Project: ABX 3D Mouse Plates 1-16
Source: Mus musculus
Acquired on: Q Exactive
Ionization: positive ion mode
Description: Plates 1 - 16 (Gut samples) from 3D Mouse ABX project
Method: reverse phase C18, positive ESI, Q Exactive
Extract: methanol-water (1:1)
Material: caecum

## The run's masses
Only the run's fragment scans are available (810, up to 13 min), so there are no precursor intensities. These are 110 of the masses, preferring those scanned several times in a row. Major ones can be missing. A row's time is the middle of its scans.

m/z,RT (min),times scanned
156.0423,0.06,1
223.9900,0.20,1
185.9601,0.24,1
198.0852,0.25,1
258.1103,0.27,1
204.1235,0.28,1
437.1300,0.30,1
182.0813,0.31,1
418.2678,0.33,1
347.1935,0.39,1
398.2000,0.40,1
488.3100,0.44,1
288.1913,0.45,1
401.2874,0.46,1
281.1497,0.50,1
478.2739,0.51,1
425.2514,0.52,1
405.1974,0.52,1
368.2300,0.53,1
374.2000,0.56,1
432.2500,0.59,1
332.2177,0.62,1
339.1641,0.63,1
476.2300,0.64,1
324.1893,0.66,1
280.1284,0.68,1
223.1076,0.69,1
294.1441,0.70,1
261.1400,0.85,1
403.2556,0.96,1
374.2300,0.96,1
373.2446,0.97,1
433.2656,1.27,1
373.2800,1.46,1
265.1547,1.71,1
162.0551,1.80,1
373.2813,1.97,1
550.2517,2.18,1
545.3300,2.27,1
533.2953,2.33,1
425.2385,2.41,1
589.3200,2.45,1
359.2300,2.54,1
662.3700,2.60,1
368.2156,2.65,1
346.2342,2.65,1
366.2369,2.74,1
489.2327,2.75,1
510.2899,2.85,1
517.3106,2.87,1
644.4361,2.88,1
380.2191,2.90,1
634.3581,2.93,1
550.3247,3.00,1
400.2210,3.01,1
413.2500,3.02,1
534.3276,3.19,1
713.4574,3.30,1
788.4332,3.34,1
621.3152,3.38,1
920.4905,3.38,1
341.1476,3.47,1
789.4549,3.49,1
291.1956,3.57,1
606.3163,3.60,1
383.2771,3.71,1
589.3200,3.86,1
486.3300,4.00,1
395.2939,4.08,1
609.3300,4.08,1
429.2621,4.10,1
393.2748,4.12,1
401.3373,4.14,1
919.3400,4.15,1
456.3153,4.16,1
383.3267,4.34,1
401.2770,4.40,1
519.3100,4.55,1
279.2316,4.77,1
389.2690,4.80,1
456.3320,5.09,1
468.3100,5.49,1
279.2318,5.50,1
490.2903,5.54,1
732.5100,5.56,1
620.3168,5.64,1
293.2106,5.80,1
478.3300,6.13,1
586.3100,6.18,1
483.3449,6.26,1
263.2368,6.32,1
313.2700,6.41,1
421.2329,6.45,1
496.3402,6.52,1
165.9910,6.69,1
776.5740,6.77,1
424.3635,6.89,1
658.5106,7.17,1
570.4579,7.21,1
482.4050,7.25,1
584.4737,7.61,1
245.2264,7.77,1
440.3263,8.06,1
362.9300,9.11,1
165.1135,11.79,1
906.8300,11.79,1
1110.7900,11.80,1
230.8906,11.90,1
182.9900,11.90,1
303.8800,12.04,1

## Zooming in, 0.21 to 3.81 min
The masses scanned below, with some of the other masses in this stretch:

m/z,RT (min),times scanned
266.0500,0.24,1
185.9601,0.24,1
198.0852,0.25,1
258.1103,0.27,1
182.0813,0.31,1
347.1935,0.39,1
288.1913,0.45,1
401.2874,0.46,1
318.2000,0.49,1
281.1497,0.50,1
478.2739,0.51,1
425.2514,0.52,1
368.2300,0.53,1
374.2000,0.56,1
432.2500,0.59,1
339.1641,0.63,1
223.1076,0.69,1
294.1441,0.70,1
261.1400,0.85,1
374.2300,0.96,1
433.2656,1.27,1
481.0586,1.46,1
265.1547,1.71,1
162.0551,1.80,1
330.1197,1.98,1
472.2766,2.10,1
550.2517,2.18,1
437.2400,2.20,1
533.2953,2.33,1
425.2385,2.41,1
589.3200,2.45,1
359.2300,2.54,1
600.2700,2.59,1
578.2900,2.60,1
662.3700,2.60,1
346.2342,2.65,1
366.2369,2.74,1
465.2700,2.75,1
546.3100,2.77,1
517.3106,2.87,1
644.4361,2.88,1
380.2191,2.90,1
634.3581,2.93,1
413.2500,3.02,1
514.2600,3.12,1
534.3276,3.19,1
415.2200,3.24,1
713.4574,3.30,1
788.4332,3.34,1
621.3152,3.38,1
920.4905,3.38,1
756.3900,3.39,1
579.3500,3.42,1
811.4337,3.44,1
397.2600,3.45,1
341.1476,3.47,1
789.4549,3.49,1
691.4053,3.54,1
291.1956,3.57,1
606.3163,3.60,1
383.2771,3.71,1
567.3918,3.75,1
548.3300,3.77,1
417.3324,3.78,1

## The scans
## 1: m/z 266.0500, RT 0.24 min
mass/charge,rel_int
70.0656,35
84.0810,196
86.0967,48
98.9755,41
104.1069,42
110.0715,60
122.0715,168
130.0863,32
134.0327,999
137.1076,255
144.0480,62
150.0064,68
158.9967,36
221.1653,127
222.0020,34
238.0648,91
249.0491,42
No confident match or formula.

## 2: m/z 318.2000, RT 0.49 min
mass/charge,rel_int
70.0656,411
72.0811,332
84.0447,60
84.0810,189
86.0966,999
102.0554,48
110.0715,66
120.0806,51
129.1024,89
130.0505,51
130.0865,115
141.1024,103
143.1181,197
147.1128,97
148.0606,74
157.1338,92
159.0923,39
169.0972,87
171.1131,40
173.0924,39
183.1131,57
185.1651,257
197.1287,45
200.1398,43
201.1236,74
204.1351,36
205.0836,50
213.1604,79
By mass alone: 147.1128 C6H15N2O2+, 86.0966 C5H12N+, 84.0810 C5H10N+, 72.0811 C4H10N+, 70.0656 C4H8N+. Often a marker: 86.0966 (leucine or isoleucine immonium), 84.0810 (lysine or pipecolate immonium), 70.0656 (proline immonium); isomers are possible.

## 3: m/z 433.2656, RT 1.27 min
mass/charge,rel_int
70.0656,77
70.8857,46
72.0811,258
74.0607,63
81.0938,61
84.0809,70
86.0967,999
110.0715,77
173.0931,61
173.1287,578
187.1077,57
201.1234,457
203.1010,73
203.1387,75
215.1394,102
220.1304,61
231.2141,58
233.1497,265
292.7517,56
Ion C19H37N4O7+, likely [M+H]+ of C19H36N4O7; structure open.

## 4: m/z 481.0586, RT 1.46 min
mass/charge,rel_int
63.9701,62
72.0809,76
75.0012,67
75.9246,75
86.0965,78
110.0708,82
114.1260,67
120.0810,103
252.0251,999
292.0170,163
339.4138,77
By mass alone: 120.0810 C8H10N+, 110.0708 C5H8N3+, 86.0965 C5H12N+, 72.0809 C4H10N+.

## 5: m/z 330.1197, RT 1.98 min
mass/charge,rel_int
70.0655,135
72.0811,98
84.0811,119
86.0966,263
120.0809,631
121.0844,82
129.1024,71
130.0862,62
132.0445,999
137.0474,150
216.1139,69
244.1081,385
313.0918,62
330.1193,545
Formula only (level 4): C15H15N5O4, [M+H]+.

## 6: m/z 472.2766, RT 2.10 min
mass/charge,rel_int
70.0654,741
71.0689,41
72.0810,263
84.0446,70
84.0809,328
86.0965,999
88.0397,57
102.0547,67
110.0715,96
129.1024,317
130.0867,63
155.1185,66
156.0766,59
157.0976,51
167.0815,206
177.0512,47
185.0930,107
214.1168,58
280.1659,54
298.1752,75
Ion C21H38N5O7+, likely [M+H]+ of C21H37N5O7; structure open. Likely class: Polypeptides.
Structure candidates for C21H37N5O7 [M+H]+, most likely first:
  0.10 CCC(C)C(NC(=O)C(CO)NC(=O)C1CCCN1)C(=O)NC(C(=O)NCC(=O)O)C(C)C (in silico)
  0.03 CC(C)CC(NC(=O)C(CO)NC(=O)C1CCCN1)C(=O)NC(C(=O)NCC(=O)O)C(C)C (in silico)
  0.87 something else

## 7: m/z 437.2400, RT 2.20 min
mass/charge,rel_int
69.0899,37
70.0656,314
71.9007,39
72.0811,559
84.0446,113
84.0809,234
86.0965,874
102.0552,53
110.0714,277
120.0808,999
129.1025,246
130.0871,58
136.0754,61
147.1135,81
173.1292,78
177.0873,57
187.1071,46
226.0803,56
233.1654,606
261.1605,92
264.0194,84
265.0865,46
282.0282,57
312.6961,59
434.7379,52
Ion C21H33N4O6+, likely [M+H]+ of C21H32N4O6; structure open. Likely class: Polypeptides.
Structure candidates for C21H32N4O6 [M+H]+, most likely first:
  0.13 CC(C)CC(NC(=O)C(N)Cc1ccccc1)C(=O)NC(C)C(=O)NC(CO)C(=O)O (in silico)
  0.04 CCC(C)C(NC(=O)C(N)Cc1ccccc1)C(=O)NC(C)C(=O)NC(CO)C(=O)O (in silico)
  0.83 something else

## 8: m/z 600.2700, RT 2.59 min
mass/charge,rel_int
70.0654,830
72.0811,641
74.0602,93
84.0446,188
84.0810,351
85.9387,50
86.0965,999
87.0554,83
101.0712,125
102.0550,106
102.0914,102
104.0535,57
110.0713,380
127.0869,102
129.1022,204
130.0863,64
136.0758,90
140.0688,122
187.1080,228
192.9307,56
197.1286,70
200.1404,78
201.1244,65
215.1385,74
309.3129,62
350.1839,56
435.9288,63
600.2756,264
By mass alone: 110.0713 C5H8N3+, 86.0965 C5H12N+, 84.0810 C5H10N+, 72.0811 C4H10N+, 70.0654 C4H8N+. Often a marker: 110.0713 (histidine immonium), 86.0965 (leucine or isoleucine immonium), 84.0810 (lysine or pipecolate immonium); isomers are possible.

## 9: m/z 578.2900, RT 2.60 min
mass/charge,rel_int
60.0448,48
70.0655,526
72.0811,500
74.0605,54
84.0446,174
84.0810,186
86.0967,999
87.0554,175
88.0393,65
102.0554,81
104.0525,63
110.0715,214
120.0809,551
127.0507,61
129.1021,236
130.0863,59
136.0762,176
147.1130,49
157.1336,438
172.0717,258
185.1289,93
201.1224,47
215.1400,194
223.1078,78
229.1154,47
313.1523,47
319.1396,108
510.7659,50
Ion C26H40N7O8+, likely [M+H]+ of C26H39N7O8; structure open. Likely class: Polypeptides.

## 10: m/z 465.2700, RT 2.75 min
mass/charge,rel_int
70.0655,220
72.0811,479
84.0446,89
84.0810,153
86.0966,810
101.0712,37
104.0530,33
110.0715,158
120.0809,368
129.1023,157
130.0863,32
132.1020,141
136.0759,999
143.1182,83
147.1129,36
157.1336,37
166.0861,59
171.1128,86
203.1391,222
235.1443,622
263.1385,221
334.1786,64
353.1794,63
Ion C23H37N4O6+, likely [M+H]+ of C23H36N4O6; structure open.

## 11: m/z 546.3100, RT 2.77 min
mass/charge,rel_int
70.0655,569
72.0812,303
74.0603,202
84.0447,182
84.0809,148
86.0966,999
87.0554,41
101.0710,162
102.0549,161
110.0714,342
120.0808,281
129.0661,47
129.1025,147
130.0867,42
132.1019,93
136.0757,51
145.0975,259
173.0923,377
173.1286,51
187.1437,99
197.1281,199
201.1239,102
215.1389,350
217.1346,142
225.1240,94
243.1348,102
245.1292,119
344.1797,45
Ion C24H44N5O9+, likely [M+H]+ of C24H43N5O9; structure open. Likely class: Carboxylic acids and derivatives.

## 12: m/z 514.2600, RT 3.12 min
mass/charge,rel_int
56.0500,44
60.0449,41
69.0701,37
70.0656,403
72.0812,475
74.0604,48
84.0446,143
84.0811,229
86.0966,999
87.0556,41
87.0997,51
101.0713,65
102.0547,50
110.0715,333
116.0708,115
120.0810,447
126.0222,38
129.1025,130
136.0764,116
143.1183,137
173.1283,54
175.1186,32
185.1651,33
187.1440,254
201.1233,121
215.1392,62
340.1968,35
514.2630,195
By mass alone: 120.0810 C8H10N+, 110.0715 C5H8N3+, 86.0966 C5H12N+, 72.0812 C4H10N+, 70.0656 C4H8N+. Often a marker: 120.0810 (phenylalanine immonium), 110.0715 (histidine immonium), 86.0966 (leucine or isoleucine immonium); isomers are possible.

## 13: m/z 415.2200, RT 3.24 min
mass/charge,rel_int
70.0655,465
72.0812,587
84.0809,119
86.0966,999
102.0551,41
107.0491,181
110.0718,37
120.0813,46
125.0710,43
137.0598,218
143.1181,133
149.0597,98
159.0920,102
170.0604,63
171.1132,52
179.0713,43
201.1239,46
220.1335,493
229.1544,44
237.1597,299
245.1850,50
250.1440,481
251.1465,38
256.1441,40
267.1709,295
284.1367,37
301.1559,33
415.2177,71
Ion C23H31N2O5+, likely [M+H]+ of C23H30N2O5; structure open.
Structure candidates for C23H30N2O5 [M+H]+, most likely first:
  0.21 COc1cc(CCC(=O)NCCCCNC(=O)CCc2ccc(O)cc2)ccc1O (in silico)
  0.79 something else

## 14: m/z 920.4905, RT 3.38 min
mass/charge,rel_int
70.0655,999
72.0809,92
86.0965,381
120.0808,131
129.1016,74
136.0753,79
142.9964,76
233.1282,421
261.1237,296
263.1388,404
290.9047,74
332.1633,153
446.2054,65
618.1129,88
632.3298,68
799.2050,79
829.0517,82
By mass alone: 120.0808 C8H10N+, 86.0965 C5H12N+, 72.0809 C4H10N+, 70.0655 C4H8N+. Often a marker: 86.0965 (leucine or isoleucine immonium), 70.0655 (proline immonium); isomers are possible.

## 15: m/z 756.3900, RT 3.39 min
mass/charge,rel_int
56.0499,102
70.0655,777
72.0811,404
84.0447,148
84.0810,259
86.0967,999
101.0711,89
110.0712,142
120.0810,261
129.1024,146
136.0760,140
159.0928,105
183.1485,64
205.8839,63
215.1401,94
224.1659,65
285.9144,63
By mass alone: 120.0810 C8H10N+, 86.0967 C5H12N+, 84.0810 C5H10N+, 72.0811 C4H10N+, 70.0655 C4H8N+. Often a marker: 120.0810 (phenylalanine immonium), 86.0967 (leucine or isoleucine immonium), 84.0810 (lysine or pipecolate immonium); isomers are possible.

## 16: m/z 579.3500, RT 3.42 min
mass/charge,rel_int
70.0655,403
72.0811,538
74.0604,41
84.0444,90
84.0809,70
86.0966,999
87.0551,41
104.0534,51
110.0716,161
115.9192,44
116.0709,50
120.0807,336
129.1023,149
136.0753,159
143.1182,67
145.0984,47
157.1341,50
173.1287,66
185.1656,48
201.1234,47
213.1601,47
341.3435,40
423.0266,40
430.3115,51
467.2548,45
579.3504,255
Best ion formula, uncertain: C28H47N6O7+. This ion alone may not settle the call.

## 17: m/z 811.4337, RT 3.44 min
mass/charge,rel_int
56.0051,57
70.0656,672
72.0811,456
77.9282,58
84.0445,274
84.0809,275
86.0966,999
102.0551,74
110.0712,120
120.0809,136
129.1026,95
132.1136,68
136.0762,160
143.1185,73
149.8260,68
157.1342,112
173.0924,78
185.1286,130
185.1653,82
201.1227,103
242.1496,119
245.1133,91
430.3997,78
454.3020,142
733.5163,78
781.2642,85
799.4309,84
Ion C38H60N8NaO10+, likely [M+Na]+ of C38H60N8O10; structure open. Likely class: Polypeptides. This ion alone may not settle the call.

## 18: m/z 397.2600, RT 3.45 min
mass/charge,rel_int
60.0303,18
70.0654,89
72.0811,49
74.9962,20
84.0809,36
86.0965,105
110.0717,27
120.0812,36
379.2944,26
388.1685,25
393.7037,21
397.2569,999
Candidate ion formulas, none certain: C23H33N4O2+ 0.49. By mass alone: 120.0812 C8H10N+, 86.0965 C5H12N+, 84.0809 C5H10N+, 72.0811 C4H10N+, 70.0654 C4H8N+. Often a marker: 120.0812 (phenylalanine immonium), 86.0965 (leucine or isoleucine immonium), 84.0809 (lysine or pipecolate immonium); isomers are possible.

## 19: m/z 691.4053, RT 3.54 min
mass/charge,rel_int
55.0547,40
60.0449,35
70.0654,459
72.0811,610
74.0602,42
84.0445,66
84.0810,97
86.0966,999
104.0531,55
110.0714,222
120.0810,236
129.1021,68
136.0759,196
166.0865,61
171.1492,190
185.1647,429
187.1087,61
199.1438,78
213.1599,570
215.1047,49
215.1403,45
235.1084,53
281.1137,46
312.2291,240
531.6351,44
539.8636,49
By mass alone: 120.0810 C8H10N+, 110.0714 C5H8N3+, 86.0966 C5H12N+, 72.0811 C4H10N+, 70.0654 C4H8N+. Often a marker: 120.0810 (phenylalanine immonium), 110.0714 (histidine immonium), 86.0966 (leucine or isoleucine immonium); isomers are possible.

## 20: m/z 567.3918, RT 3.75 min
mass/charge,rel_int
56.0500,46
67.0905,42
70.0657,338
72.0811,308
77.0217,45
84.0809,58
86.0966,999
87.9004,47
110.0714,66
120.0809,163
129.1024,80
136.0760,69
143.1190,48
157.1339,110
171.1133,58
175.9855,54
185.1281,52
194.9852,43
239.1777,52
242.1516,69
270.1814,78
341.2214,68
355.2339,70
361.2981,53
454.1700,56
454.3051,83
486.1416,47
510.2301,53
By mass alone: 157.1339 C8H17N2O+, 120.0809 C8H10N+, 86.0966 C5H12N+, 72.0811 C4H10N+, 70.0657 C4H8N+. Often a marker: 120.0809 (phenylalanine immonium), 86.0966 (leucine or isoleucine immonium), 70.0657 (proline immonium); isomers are possible.

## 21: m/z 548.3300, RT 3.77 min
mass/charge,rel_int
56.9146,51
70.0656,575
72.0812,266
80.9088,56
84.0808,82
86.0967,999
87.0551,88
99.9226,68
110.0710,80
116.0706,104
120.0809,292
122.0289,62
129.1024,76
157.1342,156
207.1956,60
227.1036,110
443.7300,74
By mass alone: 157.1342 C8H17N2O+, 120.0809 C8H10N+, 86.0967 C5H12N+, 72.0812 C4H10N+, 70.0656 C4H8N+. Often a marker: 120.0809 (phenylalanine immonium), 86.0967 (leucine or isoleucine immonium), 70.0656 (proline immonium); isomers are possible.

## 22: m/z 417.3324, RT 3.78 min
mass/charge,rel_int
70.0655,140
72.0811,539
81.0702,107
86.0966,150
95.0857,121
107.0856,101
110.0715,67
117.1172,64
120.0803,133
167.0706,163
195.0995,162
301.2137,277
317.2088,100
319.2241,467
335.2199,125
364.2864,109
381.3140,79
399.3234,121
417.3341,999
Ion formula C22H45N2O5+; adduct and structure open.

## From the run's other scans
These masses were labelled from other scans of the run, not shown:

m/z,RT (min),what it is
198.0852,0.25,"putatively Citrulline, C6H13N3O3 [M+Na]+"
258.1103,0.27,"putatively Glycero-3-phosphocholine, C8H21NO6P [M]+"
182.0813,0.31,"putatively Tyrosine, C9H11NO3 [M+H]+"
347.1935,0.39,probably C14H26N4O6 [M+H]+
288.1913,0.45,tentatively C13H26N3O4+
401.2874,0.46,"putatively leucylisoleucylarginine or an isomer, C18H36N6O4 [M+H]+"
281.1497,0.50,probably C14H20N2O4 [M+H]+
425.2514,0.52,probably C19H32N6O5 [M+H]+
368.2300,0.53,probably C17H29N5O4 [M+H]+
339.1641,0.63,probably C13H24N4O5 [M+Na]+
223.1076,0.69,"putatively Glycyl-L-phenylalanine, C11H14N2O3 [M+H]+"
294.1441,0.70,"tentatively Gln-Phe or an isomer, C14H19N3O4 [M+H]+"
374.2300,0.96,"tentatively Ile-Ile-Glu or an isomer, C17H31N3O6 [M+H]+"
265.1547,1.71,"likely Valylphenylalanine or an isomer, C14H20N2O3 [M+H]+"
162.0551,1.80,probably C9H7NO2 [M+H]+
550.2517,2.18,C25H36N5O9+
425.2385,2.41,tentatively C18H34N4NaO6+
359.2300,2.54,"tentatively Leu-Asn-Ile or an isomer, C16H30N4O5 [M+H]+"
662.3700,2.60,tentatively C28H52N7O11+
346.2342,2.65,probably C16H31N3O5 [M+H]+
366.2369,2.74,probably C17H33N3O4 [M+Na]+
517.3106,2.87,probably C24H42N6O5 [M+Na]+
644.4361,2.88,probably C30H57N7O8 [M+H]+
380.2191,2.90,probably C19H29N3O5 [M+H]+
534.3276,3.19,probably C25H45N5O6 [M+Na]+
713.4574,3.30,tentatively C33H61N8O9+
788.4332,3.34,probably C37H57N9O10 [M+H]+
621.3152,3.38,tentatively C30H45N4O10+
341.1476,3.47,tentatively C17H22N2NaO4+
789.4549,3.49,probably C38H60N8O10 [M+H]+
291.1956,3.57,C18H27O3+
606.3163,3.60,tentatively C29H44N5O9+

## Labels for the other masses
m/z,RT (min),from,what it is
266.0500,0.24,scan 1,not assigned
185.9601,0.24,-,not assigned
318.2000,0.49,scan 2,not assigned
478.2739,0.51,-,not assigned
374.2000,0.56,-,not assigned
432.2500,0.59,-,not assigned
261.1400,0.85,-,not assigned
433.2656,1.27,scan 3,probably C19H36N4O7 [M+H]+
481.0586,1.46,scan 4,not assigned
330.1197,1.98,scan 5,probably C15H15N5O4 [M+H]+
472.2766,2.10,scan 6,probably C21H37N5O7 [M+H]+
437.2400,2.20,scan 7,probably C21H32N4O6 [M+H]+
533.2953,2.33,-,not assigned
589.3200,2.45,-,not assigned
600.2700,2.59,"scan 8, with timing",probably [M+Na]+ of the molecule that gives 578.2900 (C26H39N7O8)
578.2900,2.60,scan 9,probably C26H39N7O8 [M+H]+
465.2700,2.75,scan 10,probably C23H36N4O6 [M+H]+
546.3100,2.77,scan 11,probably C24H43N5O9 [M+H]+
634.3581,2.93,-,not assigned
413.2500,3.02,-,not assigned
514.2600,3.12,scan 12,not assigned
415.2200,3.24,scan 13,probably C23H30N2O5 [M+H]+
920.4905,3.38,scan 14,not assigned
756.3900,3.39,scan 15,not assigned
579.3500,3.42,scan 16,tentatively C28H47N6O7+
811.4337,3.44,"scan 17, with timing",probably [M+Na]+ of the molecule that gives 789.4549 (C38H60N8O10)
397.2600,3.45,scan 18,not assigned
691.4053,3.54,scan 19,not assigned
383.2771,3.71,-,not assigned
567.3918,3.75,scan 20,not assigned
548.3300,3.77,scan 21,not assigned
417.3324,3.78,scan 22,C22H45N2O5+

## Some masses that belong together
- At 2.60 min, 2 masses probably come from one molecule, C26H39N7O8: 578.2900 [M+H]+ and 600.2700 [M+Na]+.
- At 3.49 min, 2 masses probably come from one molecule, C38H60N8O10: 789.4549 [M+H]+ and 811.4337 [M+Na]+.